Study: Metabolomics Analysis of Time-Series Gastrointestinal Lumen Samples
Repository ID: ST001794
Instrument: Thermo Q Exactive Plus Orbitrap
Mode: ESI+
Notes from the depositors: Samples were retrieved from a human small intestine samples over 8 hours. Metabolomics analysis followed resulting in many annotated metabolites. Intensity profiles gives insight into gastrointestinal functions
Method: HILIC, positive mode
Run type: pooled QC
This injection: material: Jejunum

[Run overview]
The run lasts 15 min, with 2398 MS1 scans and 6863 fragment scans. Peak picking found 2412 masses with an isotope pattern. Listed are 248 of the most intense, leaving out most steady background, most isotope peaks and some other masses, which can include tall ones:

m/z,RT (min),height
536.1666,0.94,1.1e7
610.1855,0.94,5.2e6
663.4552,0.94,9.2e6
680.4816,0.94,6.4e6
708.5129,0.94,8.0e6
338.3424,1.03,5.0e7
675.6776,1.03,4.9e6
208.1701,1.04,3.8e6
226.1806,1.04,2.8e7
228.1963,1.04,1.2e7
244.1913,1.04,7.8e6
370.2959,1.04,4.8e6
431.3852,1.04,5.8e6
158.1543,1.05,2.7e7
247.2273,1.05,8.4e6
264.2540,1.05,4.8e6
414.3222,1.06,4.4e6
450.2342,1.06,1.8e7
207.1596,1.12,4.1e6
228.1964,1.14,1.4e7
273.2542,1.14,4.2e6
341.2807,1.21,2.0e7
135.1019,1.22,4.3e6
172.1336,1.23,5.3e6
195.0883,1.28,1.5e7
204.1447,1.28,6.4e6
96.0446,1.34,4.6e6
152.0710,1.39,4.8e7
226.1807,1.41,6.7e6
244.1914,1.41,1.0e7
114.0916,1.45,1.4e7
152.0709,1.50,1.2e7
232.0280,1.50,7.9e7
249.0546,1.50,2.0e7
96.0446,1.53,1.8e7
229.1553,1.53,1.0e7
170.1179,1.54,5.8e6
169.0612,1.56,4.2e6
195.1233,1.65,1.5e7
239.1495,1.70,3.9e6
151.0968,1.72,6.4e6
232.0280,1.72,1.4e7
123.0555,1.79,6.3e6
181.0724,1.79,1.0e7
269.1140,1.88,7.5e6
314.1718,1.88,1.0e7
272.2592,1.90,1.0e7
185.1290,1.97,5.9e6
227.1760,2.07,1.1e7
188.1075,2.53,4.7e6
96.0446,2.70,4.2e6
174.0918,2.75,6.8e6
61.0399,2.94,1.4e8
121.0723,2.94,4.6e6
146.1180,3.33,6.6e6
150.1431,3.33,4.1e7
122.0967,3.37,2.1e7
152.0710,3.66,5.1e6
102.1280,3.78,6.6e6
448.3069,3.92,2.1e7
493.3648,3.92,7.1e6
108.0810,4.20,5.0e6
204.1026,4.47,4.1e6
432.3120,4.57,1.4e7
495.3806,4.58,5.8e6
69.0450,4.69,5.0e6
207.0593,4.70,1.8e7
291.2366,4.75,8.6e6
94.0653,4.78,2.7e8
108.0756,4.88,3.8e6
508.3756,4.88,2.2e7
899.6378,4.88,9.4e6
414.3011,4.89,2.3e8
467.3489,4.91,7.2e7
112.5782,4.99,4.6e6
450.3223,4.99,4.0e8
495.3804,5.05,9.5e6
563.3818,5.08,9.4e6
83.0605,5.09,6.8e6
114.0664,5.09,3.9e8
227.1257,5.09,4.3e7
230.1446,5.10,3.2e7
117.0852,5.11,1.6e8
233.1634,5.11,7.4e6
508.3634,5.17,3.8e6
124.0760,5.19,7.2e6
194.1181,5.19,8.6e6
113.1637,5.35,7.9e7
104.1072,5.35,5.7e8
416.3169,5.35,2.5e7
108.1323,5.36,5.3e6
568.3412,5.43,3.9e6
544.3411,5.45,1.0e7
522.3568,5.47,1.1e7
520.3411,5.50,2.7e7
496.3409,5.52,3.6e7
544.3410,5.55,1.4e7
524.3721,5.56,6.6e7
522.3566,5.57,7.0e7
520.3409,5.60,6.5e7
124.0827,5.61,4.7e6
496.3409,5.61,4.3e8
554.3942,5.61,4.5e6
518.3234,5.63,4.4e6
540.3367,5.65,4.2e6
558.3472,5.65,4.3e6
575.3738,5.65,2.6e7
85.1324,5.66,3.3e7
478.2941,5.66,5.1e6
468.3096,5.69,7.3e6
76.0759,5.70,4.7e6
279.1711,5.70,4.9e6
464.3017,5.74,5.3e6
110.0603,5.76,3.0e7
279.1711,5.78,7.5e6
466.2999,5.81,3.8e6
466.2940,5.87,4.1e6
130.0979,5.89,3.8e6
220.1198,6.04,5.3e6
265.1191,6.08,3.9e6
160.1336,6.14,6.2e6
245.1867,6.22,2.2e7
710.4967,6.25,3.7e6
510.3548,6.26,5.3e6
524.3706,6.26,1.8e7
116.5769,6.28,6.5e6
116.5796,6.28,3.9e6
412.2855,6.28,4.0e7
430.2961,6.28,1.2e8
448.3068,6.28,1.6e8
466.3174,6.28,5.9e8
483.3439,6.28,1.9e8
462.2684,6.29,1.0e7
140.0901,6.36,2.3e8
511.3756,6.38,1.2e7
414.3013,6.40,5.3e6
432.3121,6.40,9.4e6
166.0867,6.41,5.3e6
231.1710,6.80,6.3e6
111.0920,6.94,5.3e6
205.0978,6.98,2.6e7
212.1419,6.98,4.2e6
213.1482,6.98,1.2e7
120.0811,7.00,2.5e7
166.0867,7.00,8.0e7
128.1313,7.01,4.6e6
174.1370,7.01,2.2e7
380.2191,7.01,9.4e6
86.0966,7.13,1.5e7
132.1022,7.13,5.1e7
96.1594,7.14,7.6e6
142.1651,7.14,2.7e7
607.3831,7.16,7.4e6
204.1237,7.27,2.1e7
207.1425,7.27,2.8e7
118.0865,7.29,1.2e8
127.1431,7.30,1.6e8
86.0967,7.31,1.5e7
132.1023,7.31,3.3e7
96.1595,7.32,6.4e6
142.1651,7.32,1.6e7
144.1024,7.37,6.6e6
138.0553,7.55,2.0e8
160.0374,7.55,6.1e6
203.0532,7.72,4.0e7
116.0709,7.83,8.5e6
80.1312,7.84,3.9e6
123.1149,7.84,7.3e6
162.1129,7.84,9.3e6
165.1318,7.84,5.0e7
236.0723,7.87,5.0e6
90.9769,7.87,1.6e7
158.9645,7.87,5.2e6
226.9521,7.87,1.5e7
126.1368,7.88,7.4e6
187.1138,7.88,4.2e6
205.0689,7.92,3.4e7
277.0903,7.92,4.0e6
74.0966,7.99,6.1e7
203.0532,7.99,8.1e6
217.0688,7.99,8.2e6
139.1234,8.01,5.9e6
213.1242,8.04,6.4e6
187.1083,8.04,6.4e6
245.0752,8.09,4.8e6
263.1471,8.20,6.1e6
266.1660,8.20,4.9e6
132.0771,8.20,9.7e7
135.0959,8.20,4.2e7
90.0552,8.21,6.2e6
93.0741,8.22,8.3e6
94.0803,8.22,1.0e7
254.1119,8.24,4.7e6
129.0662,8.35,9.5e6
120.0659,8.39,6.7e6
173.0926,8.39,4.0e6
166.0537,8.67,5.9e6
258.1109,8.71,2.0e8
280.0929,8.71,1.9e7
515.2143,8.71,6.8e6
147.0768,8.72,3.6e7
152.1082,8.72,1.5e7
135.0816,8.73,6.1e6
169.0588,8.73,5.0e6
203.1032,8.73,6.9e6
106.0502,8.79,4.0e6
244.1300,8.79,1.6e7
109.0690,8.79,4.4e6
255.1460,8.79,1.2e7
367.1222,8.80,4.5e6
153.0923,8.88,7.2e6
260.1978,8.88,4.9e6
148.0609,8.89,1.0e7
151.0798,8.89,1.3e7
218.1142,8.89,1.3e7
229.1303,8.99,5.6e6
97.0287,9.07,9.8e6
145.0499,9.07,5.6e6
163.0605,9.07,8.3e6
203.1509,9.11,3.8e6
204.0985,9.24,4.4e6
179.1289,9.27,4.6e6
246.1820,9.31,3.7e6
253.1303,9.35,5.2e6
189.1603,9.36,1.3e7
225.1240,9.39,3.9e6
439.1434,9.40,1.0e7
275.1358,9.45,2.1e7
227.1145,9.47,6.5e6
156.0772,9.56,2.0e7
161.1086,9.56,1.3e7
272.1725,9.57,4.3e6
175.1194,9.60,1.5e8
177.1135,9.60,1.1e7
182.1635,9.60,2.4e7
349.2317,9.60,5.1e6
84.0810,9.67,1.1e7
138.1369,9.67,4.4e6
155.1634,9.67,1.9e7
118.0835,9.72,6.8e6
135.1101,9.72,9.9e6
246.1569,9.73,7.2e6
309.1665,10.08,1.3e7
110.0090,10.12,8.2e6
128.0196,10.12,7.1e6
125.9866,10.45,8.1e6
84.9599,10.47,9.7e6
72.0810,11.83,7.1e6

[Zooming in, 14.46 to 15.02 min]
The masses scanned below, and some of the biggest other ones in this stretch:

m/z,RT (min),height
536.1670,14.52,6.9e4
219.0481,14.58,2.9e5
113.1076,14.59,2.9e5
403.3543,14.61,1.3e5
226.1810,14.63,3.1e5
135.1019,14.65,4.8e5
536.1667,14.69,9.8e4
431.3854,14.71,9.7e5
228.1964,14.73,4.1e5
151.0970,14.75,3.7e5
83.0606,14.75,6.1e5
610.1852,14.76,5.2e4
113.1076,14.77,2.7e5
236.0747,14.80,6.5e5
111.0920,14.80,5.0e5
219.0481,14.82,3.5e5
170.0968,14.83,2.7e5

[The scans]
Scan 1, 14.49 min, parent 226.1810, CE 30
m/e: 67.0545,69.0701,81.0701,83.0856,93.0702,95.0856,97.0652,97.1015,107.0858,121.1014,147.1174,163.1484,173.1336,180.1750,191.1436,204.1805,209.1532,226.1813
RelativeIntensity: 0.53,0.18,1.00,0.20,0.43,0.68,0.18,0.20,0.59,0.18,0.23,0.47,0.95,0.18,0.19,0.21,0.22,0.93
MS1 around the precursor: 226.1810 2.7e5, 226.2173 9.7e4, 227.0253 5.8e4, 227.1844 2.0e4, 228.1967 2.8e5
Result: Ion formula C13H24NO2+; adduct and structure open. (p = 0.99).
Peak assignments:
  m/z 67.0545 C5H7+ (C8H17NO2 lost)
  m/z 69.0701 C5H9+ (C8H15NO2 lost)
  m/z 81.0701 C6H9+ (C7H15NO2 lost)
  m/z 83.0856 C6H11+ (C7H13NO2 lost)
  m/z 93.0702 C7H9+ (C6H15NO2 lost)
  m/z 95.0856 C7H11+ (C6H13NO2 lost)
  m/z 97.0652 C6H9O+ (C7H15NO lost)
  m/z 97.1015 C7H13+ (C6H11NO2 lost)
  m/z 107.0858 C8H11+ (C5H13NO2 lost)
  m/z 121.1014 C9H13+ (C4H11NO2 lost)
  m/z 147.1174 C11H15+
  m/z 163.1484 C12H19+ (CH5NO2 lost)
  m/z 173.1336 C13H17+ (2 H2O + NH3 lost)
  m/z 180.1750 C12H22N+ (CH2O2 lost)
  m/z 191.1436 C13H19O+ (H2O + NH3 lost)
  m/z 209.1532 C13H21O2+ (NH3 lost)
  m/z 226.1813 C13H24NO2+ (precursor)

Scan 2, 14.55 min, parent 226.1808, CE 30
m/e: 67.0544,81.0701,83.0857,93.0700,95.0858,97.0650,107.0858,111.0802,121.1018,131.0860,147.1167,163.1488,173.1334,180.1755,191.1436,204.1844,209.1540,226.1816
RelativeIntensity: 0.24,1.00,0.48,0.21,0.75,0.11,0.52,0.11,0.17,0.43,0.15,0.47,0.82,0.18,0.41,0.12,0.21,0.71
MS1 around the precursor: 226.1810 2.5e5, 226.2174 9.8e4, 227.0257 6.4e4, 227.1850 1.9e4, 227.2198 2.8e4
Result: Ion formula C13H24NO2+; adduct and structure open. (p = 0.99).
Peak assignments:
  m/z 67.0544 C5H7+ (C8H17NO2 lost)
  m/z 81.0701 C6H9+ (C7H15NO2 lost)
  m/z 83.0857 C6H11+ (C7H13NO2 lost)
  m/z 93.0700 C7H9+ (C6H15NO2 lost)
  m/z 95.0858 C7H11+ (C6H13NO2 lost)
  m/z 97.0650 C6H9O+ (C7H15NO lost)
  m/z 107.0858 C8H11+ (C5H13NO2 lost)
  m/z 111.0802 C7H11O+ (C6H13NO lost)
  m/z 121.1018 C9H13+ (C4H11NO2 lost)
  m/z 131.0860 C10H11+
  m/z 147.1167 C11H15+
  m/z 163.1488 C12H19+ (CH5NO2 lost)
  m/z 173.1334 C13H17+ (2 H2O + NH3 lost)
  m/z 180.1755 C12H22N+ (CH2O2 lost)
  m/z 191.1436 C13H19O+ (H2O + NH3 lost)
  m/z 209.1540 C13H21O2+ (NH3 lost)
  m/z 226.1816 C13H24NO2+ (precursor)

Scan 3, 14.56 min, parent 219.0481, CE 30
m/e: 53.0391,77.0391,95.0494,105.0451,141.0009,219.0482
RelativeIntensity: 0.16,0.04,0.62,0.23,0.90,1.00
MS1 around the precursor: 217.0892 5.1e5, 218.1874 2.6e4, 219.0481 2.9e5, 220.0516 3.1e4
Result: C12H11O2S+; most likely C12H10O2S as [M+H]+. No structure assigned. (p = 1.00).
Ranked candidates for C12H10O2S [M+H]+:
  47% Diphenylsulfone, O=S(=O)(c1ccccc1)c1ccccc1
  53% not listed
Peak assignments:
  m/z 53.0391 C4H5+ (C8H6O2S lost)
  m/z 77.0391 C6H5+ (C6H6O2S lost)
  m/z 95.0494 C6H7O+ (C6H4OS lost)
  m/z 141.0009 C6H5O2S+ (C6H6 lost)
  m/z 219.0482 C12H11O2S+ (precursor)

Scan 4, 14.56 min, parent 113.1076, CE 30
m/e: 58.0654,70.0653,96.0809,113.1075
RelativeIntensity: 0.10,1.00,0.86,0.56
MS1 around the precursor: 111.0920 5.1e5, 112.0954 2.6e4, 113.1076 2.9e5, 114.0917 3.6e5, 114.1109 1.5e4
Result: C6H13N2+; most likely C6H12N2 as [M+H]+. No structure assigned. (p = 0.96).
Peak assignments:
  m/z 58.0654 C3H8N+ (C3H5N lost)
  m/z 70.0653 C4H8N+ (C2H5N lost)
  m/z 96.0809 C6H10N+ (NH3 lost)
  m/z 113.1075 C6H13N2+ (precursor)

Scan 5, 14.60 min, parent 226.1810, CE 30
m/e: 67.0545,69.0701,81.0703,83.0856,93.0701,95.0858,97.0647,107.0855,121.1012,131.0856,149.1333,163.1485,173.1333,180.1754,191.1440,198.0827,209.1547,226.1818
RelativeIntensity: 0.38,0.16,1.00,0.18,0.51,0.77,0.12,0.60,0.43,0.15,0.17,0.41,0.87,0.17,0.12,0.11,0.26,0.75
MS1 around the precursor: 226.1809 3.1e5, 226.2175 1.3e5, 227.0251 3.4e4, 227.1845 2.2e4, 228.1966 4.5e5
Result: Ion formula C13H24NO2+; adduct and structure open. (p = 1.00).
Peak assignments:
  m/z 67.0545 C5H7+ (C8H17NO2 lost)
  m/z 69.0701 C5H9+ (C8H15NO2 lost)
  m/z 81.0703 C6H9+ (C7H15NO2 lost)
  m/z 83.0856 C6H11+ (C7H13NO2 lost)
  m/z 93.0701 C7H9+ (C6H15NO2 lost)
  m/z 95.0858 C7H11+ (C6H13NO2 lost)
  m/z 97.0647 C6H9O+ (C7H15NO lost)
  m/z 107.0855 C8H11+ (C5H13NO2 lost)
  m/z 121.1012 C9H13+ (C4H11NO2 lost)
  m/z 131.0856 C10H11+
  m/z 149.1333 C11H17+ (C2H7NO2 lost)
  m/z 163.1485 C12H19+ (CH5NO2 lost)
  m/z 173.1333 C13H17+ (2 H2O + NH3 lost)
  m/z 180.1754 C12H22N+ (CH2O2 lost)
  m/z 191.1440 C13H19O+ (H2O + NH3 lost)
  m/z 209.1547 C13H21O2+ (NH3 lost)
  m/z 226.1818 C13H24NO2+ (precursor)

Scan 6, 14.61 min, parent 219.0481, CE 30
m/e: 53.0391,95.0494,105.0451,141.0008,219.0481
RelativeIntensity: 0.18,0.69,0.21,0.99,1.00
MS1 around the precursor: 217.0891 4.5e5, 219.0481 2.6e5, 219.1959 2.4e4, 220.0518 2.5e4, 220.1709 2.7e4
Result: C12H11O2S+; most likely C12H10O2S as [M+H]+. No structure assigned. (p = 1.00).
Ranked candidates for C12H10O2S [M+H]+:
  47% Diphenylsulfone, O=S(=O)(c1ccccc1)c1ccccc1
  53% not listed
Peak assignments:
  m/z 53.0391 C4H5+ (C8H6O2S lost)
  m/z 95.0494 C6H7O+ (C6H4OS lost)
  m/z 141.0008 C6H5O2S+ (C6H6 lost)
  m/z 219.0481 C12H11O2S+ (precursor)

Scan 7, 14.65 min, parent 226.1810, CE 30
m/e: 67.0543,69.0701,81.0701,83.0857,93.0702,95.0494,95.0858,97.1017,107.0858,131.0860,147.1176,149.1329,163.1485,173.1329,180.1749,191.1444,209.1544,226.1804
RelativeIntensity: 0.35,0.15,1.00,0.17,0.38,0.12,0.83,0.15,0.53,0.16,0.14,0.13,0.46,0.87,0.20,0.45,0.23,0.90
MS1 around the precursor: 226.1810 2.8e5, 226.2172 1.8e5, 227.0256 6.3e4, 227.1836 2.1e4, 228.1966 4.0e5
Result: Ion formula C13H24NO2+; adduct and structure open. (p = 0.99).
Peak assignments:
  m/z 67.0543 C5H7+ (C8H17NO2 lost)
  m/z 69.0701 C5H9+ (C8H15NO2 lost)
  m/z 81.0701 C6H9+ (C7H15NO2 lost)
  m/z 83.0857 C6H11+ (C7H13NO2 lost)
  m/z 93.0702 C7H9+ (C6H15NO2 lost)
  m/z 95.0494 C6H7O+ (C7H17NO lost)
  m/z 95.0858 C7H11+ (C6H13NO2 lost)
  m/z 97.1017 C7H13+ (C6H11NO2 lost)
  m/z 107.0858 C8H11+ (C5H13NO2 lost)
  m/z 131.0860 C10H11+
  m/z 147.1176 C11H15+
  m/z 149.1329 C11H17+ (C2H7NO2 lost)
  m/z 163.1485 C12H19+ (CH5NO2 lost)
  m/z 173.1329 C13H17+ (2 H2O + NH3 lost)
  m/z 180.1749 C12H22N+ (CH2O2 lost)
  m/z 191.1444 C13H19O+ (H2O + NH3 lost)
  m/z 209.1544 C13H21O2+ (NH3 lost)
  m/z 226.1804 C13H24NO2+ (precursor)

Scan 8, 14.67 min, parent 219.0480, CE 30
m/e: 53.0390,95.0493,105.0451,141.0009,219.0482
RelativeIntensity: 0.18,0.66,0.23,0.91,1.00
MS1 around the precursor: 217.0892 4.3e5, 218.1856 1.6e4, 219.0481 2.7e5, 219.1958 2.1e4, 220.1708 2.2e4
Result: C12H11O2S+; most likely C12H10O2S as [M+H]+. No structure assigned. (p = 1.00). Likely class: Benzene and substituted derivatives.
Ranked candidates for C12H10O2S [M+H]+:
  47% Diphenylsulfone, O=S(=O)(c1ccccc1)c1ccccc1
  53% not listed
Peak assignments:
  m/z 53.0390 C4H5+ (C8H6O2S lost)
  m/z 95.0493 C6H7O+ (C6H4OS lost)
  m/z 141.0009 C6H5O2S+ (C6H6 lost)
  m/z 219.0482 C12H11O2S+ (precursor)

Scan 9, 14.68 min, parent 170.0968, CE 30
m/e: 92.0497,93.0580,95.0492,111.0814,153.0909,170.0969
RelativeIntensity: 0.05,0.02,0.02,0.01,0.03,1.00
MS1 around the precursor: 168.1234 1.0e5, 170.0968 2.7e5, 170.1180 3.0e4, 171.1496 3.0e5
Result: Ion formula C12H12N+; adduct and structure open. (p = 0.98).
Peak assignments:
  m/z 92.0497 C6H6N+ (C6H6 lost)
  m/z 93.0580 C6H7N+•
  m/z 170.0969 C12H12N+ (precursor)

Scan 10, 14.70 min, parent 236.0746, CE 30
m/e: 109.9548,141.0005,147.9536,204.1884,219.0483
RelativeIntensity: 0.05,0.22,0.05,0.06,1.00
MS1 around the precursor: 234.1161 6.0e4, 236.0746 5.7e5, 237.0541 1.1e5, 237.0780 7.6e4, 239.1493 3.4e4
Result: Ion formula C12H14NO2S+; adduct and structure open. (p = 0.96).
Peak assignments:
  m/z 141.0005 C6H5O2S+ (C6H9N lost)
  m/z 219.0483 C12H11O2S+ (NH3 lost)

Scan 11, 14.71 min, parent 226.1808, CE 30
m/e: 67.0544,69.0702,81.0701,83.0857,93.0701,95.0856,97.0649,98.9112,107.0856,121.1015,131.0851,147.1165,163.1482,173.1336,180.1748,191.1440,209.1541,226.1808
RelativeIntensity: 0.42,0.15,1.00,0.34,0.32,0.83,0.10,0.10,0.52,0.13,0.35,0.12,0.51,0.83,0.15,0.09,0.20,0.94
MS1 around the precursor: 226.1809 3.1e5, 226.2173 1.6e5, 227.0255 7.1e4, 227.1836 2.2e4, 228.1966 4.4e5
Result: Ion formula C13H24NO2+; adduct and structure open. (p = 1.00).
Peak assignments:
  m/z 67.0544 C5H7+ (C8H17NO2 lost)
  m/z 69.0702 C5H9+ (C8H15NO2 lost)
  m/z 81.0701 C6H9+ (C7H15NO2 lost)
  m/z 83.0857 C6H11+ (C7H13NO2 lost)
  m/z 93.0701 C7H9+ (C6H15NO2 lost)
  m/z 95.0856 C7H11+ (C6H13NO2 lost)
  m/z 97.0649 C6H9O+ (C7H15NO lost)
  m/z 107.0856 C8H11+ (C5H13NO2 lost)
  m/z 121.1015 C9H13+ (C4H11NO2 lost)
  m/z 131.0851 C10H11+
  m/z 147.1165 C11H15+
  m/z 163.1482 C12H19+ (CH5NO2 lost)
  m/z 173.1336 C13H17+ (2 H2O + NH3 lost)
  m/z 180.1748 C12H22N+ (CH2O2 lost)
  m/z 191.1440 C13H19O+ (H2O + NH3 lost)
  m/z 209.1541 C13H21O2+ (NH3 lost)
  m/z 226.1808 C13H24NO2+ (precursor)

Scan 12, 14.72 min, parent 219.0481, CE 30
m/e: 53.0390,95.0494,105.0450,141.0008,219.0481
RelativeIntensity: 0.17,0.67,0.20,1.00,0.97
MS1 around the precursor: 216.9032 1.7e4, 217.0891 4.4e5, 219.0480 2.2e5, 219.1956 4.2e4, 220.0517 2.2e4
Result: Ion formula C12H11O2S+; adduct and structure open. (p = 1.00). Likely class: Benzene and substituted derivatives.
Peak assignments:
  m/z 53.0390 C4H5+ (C8H6O2S lost)
  m/z 95.0494 C6H7O+ (C6H4OS lost)
  m/z 141.0008 C6H5O2S+ (C6H6 lost)
  m/z 219.0481 C12H11O2S+ (precursor)

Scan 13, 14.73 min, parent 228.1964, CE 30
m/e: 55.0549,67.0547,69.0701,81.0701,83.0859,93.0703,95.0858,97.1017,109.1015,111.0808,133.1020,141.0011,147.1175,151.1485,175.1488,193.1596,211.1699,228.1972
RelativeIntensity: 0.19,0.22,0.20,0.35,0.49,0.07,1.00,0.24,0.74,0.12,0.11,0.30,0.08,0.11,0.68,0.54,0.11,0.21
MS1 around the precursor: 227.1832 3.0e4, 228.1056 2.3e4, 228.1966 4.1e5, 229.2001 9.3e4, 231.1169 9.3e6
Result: Ion formula C13H26NO2+; adduct and structure open. (p = 1.00).
Peak assignments:
  m/z 55.0549 C4H7+ (C9H19NO2 lost)
  m/z 67.0547 C5H7+ (C8H19NO2 lost)
  m/z 69.0701 C5H9+ (C8H17NO2 lost)
  m/z 81.0701 C6H9+ (C7H17NO2 lost)
  m/z 83.0859 C6H11+ (C7H15NO2 lost)
  m/z 93.0703 C7H9+
  m/z 95.0858 C7H11+ (C6H15NO2 lost)
  m/z 97.1017 C7H13+ (C6H13NO2 lost)
  m/z 109.1015 C8H13+ (C5H13NO2 lost)
  m/z 111.0808 C7H11O+ (C6H15NO lost)
  m/z 133.1020 C10H13+
  m/z 147.1175 C11H15+
  m/z 151.1485 C11H19+ (C2H7NO2 lost)
  m/z 175.1488 C13H19+ (2 H2O + NH3 lost)
  m/z 193.1596 C13H21O+ (H2O + NH3 lost)
  m/z 211.1699 C13H23O2+ (NH3 lost)
  m/z 228.1972 C13H26NO2+ (precursor)

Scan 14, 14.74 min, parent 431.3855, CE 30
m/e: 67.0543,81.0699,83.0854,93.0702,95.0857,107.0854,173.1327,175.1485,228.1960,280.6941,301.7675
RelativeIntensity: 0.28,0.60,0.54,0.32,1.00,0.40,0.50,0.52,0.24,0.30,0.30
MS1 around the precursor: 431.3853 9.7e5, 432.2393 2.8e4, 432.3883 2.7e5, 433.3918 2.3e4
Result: The ion is best explained as C24H51N2O4+.
Peak assignments:
  m/z 67.0543 C5H7+
  m/z 81.0699 C6H9+
  m/z 83.0854 C6H11+
  m/z 93.0702 C7H9+
  m/z 95.0857 C7H11+
  m/z 107.0854 C8H11+
  m/z 173.1327 C13H17+
  m/z 175.1485 C13H19+
  m/z 228.1960 C13H26NO2+

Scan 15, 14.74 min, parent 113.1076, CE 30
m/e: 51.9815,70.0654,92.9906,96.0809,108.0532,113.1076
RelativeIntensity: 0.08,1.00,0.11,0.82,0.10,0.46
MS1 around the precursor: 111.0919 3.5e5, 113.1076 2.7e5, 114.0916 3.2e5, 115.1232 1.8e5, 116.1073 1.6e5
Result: C6H13N2+; most likely C6H12N2 as [M+H]+. No structure assigned. (p = 0.76).
Peak assignments:
  m/z 70.0654 C4H8N+ (C2H5N lost)
  m/z 96.0809 C6H10N+ (NH3 lost)
  m/z 113.1076 C6H13N2+ (precursor)

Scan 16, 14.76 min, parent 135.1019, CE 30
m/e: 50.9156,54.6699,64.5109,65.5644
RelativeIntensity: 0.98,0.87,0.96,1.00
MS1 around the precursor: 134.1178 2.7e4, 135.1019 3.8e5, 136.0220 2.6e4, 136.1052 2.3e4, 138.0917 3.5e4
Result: Ion formula probably C6H15O3+. A better scan would help confirm this. Much of the strong signal is not assigned to this ion.

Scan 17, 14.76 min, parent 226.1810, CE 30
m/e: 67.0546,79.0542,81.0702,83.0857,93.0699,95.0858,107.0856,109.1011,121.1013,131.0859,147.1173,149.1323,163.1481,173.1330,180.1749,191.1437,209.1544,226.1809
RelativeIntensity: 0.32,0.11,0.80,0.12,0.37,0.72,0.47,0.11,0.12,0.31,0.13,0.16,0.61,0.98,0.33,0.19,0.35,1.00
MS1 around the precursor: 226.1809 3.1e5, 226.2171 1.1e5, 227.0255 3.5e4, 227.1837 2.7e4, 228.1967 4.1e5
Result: Ion formula C13H24NO2+; adduct and structure open. (p = 0.98).
Peak assignments:
  m/z 67.0546 C5H7+ (C8H17NO2 lost)
  m/z 79.0542 C6H7+ (C7H17NO2 lost)
  m/z 81.0702 C6H9+ (C7H15NO2 lost)
  m/z 83.0857 C6H11+ (C7H13NO2 lost)
  m/z 93.0699 C7H9+ (C6H15NO2 lost)
  m/z 95.0858 C7H11+ (C6H13NO2 lost)
  m/z 107.0856 C8H11+ (C5H13NO2 lost)
  m/z 109.1011 C8H13+ (C5H11NO2 lost)
  m/z 121.1013 C9H13+ (C4H11NO2 lost)
  m/z 131.0859 C10H11+
  m/z 147.1173 C11H15+
  m/z 149.1323 C11H17+ (C2H7NO2 lost)
  m/z 163.1481 C12H19+ (CH5NO2 lost)
  m/z 173.1330 C13H17+ (2 H2O + NH3 lost)
  m/z 180.1749 C12H22N+ (CH2O2 lost)
  m/z 191.1437 C13H19O+ (H2O + NH3 lost)
  m/z 209.1544 C13H21O2+ (NH3 lost)
  m/z 226.1809 C13H24NO2+ (precursor)

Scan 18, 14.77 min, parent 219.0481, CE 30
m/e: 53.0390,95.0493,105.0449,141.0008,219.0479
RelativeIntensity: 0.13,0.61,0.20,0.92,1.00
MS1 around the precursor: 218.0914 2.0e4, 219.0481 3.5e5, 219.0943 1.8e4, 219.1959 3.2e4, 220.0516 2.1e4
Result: C12H11O2S+; most likely C12H10O2S as [M+H]+. No structure assigned. (p = 1.00). Likely class: Benzene and substituted derivatives.
Ranked candidates for C12H10O2S [M+H]+:
  47% Diphenylsulfone, O=S(=O)(c1ccccc1)c1ccccc1
  53% not listed
Peak assignments:
  m/z 53.0390 C4H5+ (C8H6O2S lost)
  m/z 95.0493 C6H7O+ (C6H4OS lost)
  m/z 141.0008 C6H5O2S+ (C6H6 lost)
  m/z 219.0479 C12H11O2S+ (precursor)

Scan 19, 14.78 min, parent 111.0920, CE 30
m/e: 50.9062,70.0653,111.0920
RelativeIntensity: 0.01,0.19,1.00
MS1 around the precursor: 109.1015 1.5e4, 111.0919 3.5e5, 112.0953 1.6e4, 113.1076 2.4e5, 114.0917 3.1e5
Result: Ion formula C6H11N2+; adduct and structure open. A better scan would help confirm this. (p = 0.98).
Peak assignments:
  m/z 70.0653 C4H8N+ (C2H3N lost)
  m/z 111.0920 C6H11N2+ (precursor)

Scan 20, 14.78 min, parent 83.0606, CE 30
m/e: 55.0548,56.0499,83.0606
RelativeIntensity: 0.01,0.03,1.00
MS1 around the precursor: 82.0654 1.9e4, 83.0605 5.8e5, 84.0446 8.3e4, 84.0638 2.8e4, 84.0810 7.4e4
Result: C4H7N2+; most likely C4H6N2 as [M+H]+. No structure assigned. A better scan would help confirm this. (p = 0.90).
Ranked candidates for C4H6N2 [M+H]+:
  34% Fomepizole, Cc1cn[nH]c1
  6% 4-methylimidazole, Cc1cnc[nH]1
  60% not listed
Peak assignments:
  m/z 56.0499 C3H6N+ (HCN lost)
  m/z 83.0606 C4H7N2+ (precursor)

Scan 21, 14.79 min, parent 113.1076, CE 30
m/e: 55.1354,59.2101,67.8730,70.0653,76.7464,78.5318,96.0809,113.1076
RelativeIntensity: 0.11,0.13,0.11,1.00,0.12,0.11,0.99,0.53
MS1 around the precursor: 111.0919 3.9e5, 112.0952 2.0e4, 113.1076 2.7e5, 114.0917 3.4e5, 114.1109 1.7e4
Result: Ion formula C6H13N2+; adduct and structure open. (p = 1.00).
Ranked candidates for C6H12N2 [M+H]+:
  9% 2,4,5-trimethyl-2,3-dihydro-1H-imidazole, CC1=C(C)NC(C)N1
  9% 5,6-dimethyl-1,2,3,6-tetrahydropyrazine, CC1=NCCNC1C
  7% 1,2,3,6,7,8-hexahydro-1,4-diazocine, C1=NCCNCCC1
  3% 1-[(2R)-pyrrolidin-2-yl]ethanimine, CC(=N)C1CCCN1
  72% not listed
Peak assignments:
  m/z 70.0653 C4H8N+ (C2H5N lost)
  m/z 96.0809 C6H10N+ (NH3 lost)
  m/z 113.1076 C6H13N2+ (precursor)

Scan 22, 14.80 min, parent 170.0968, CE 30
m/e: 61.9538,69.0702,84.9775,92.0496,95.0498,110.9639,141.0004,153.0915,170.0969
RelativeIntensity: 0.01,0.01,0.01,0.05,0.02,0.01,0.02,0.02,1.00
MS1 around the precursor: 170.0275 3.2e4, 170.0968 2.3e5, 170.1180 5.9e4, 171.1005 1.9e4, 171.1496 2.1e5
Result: Ion formula C12H12N+; adduct and structure open.

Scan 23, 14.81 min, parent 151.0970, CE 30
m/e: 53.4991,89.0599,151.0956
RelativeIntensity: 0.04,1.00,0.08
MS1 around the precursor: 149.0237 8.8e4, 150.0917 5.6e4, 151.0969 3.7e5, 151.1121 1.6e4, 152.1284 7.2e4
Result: Ion formula C6H15O4+; adduct and structure open. A better scan would help confirm this. (p = 0.98).
Ranked candidates for C6H14O4 [M+H]+:
  19% Triethylene glycol, OCCOCCOCCO
  81% not listed
Peak assignments:
  m/z 89.0599 C4H9O2+ (C2H6O2 lost)
  m/z 151.0956 C6H15O4+ (precursor)

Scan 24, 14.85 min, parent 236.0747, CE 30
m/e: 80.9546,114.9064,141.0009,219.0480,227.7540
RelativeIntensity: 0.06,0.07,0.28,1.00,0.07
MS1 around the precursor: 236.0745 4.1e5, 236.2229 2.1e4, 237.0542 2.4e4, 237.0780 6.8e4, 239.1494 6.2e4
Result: Ion formula probably C12H14NO2S+. (p = 0.72).
Peak assignments:
  m/z 141.0009 C6H5O2S+ (C6H9N lost)
  m/z 219.0480 C12H11O2S+ (NH3 lost)

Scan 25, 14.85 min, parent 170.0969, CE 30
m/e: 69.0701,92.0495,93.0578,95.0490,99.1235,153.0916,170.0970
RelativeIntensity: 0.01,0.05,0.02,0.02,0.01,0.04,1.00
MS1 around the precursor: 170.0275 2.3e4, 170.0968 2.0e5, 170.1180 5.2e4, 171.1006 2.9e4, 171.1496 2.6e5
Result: Ion formula C12H12N+; adduct and structure open.

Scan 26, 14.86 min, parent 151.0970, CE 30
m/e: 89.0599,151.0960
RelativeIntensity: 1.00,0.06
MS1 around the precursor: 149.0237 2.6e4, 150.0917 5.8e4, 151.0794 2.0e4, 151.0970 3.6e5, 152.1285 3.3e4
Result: Ion formula C6H15O4+; adduct and structure open. A better scan would help confirm this. (p = 0.98).
Ranked candidates for C6H14O4 [M+H]+:
  19% Triethylene glycol, OCCOCCOCCO
  81% not listed
Peak assignments:
  m/z 89.0599 C4H9O2+ (C2H6O2 lost)
  m/z 151.0960 C6H15O4+ (precursor)

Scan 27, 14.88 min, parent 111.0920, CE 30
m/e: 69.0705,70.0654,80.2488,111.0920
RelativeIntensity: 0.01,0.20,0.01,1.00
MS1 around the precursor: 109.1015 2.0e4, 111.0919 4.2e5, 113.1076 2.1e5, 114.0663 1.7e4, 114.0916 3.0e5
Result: Ion formula C6H11N2+; adduct and structure open. (p = 1.00).
Peak assignments:
  m/z 69.0705 C5H9+ (CH2N2 lost)
  m/z 70.0654 C4H8N+ (C2H3N lost)
  m/z 111.0920 C6H11N2+ (precursor)

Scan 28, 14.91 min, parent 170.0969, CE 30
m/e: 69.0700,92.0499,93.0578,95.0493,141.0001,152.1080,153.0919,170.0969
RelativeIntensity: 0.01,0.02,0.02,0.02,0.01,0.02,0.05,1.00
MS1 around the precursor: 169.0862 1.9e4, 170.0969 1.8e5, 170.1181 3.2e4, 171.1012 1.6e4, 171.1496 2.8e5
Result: Ion formula C12H12N+; adduct and structure open.

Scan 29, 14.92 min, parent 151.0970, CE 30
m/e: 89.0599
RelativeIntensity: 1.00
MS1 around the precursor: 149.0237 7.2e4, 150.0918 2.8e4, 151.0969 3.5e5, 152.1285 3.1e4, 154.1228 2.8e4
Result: C6H15O4+; most likely C6H14O4 as [M+H]+. No structure assigned. (p = 0.81).
Ranked candidates for C6H14O4 [M+H]+:
  41% Triethylene glycol, OCCOCCOCCO
  59% not listed
Peak assignments:
  m/z 89.0599 C4H9O2+ (C2H6O2 lost)

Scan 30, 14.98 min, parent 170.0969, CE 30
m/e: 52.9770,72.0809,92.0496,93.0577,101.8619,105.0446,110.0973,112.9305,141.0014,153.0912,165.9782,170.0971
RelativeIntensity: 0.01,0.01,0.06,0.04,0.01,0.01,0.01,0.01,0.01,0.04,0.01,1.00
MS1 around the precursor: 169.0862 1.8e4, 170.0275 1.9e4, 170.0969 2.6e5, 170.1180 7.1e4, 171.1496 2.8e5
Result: Ion formula C12H12N+; adduct and structure open.

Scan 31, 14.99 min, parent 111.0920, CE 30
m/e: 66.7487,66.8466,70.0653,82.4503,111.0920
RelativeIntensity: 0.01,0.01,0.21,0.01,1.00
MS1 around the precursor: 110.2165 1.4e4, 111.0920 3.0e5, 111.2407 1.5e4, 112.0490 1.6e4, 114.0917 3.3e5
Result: Ion formula C6H11N2+; adduct and structure open. A better scan would help confirm this. (p = 0.97).
Peak assignments:
  m/z 70.0653 C4H8N+ (C2H3N lost)
  m/z 111.0920 C6H11N2+ (precursor)

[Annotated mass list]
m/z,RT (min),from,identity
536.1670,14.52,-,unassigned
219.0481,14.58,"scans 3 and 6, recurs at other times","probably C12H10O2S [M+H]+ (perhaps background, or a peak's tail)"
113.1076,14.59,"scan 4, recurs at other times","probably C6H12N2 [M+H]+ (perhaps background, or a peak's tail)"
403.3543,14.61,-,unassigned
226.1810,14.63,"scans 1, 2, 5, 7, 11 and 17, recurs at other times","C13H24NO2+ (perhaps background, or a peak's tail)"
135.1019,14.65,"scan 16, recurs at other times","tentatively C6H15O3+ (the spectrum may be mixed) (perhaps background, or a peak's tail)"
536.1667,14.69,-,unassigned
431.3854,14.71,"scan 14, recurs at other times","C24H51N2O4+ (perhaps background, or a peak's tail)"
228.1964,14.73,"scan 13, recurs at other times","C13H26NO2+ (perhaps background, or a peak's tail)"
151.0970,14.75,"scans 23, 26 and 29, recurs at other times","probably C6H14O4 [M+H]+ (perhaps background, or a peak's tail)"
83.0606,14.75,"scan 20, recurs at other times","probably C4H6N2 [M+H]+ (perhaps background, or a peak's tail)"
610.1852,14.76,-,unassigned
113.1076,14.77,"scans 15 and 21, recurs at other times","probably C6H12N2 [M+H]+ (perhaps background, or a peak's tail)"
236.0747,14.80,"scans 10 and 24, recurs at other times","C12H14NO2S+ (perhaps background, or a peak's tail)"
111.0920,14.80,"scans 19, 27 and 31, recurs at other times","probably C6H11N2+ (perhaps background, or a peak's tail)"
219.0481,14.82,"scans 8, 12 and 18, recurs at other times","probably C12H10O2S [M+H]+ (perhaps background, or a peak's tail)"
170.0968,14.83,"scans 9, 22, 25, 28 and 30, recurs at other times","C12H12N+ (perhaps background, or a peak's tail)"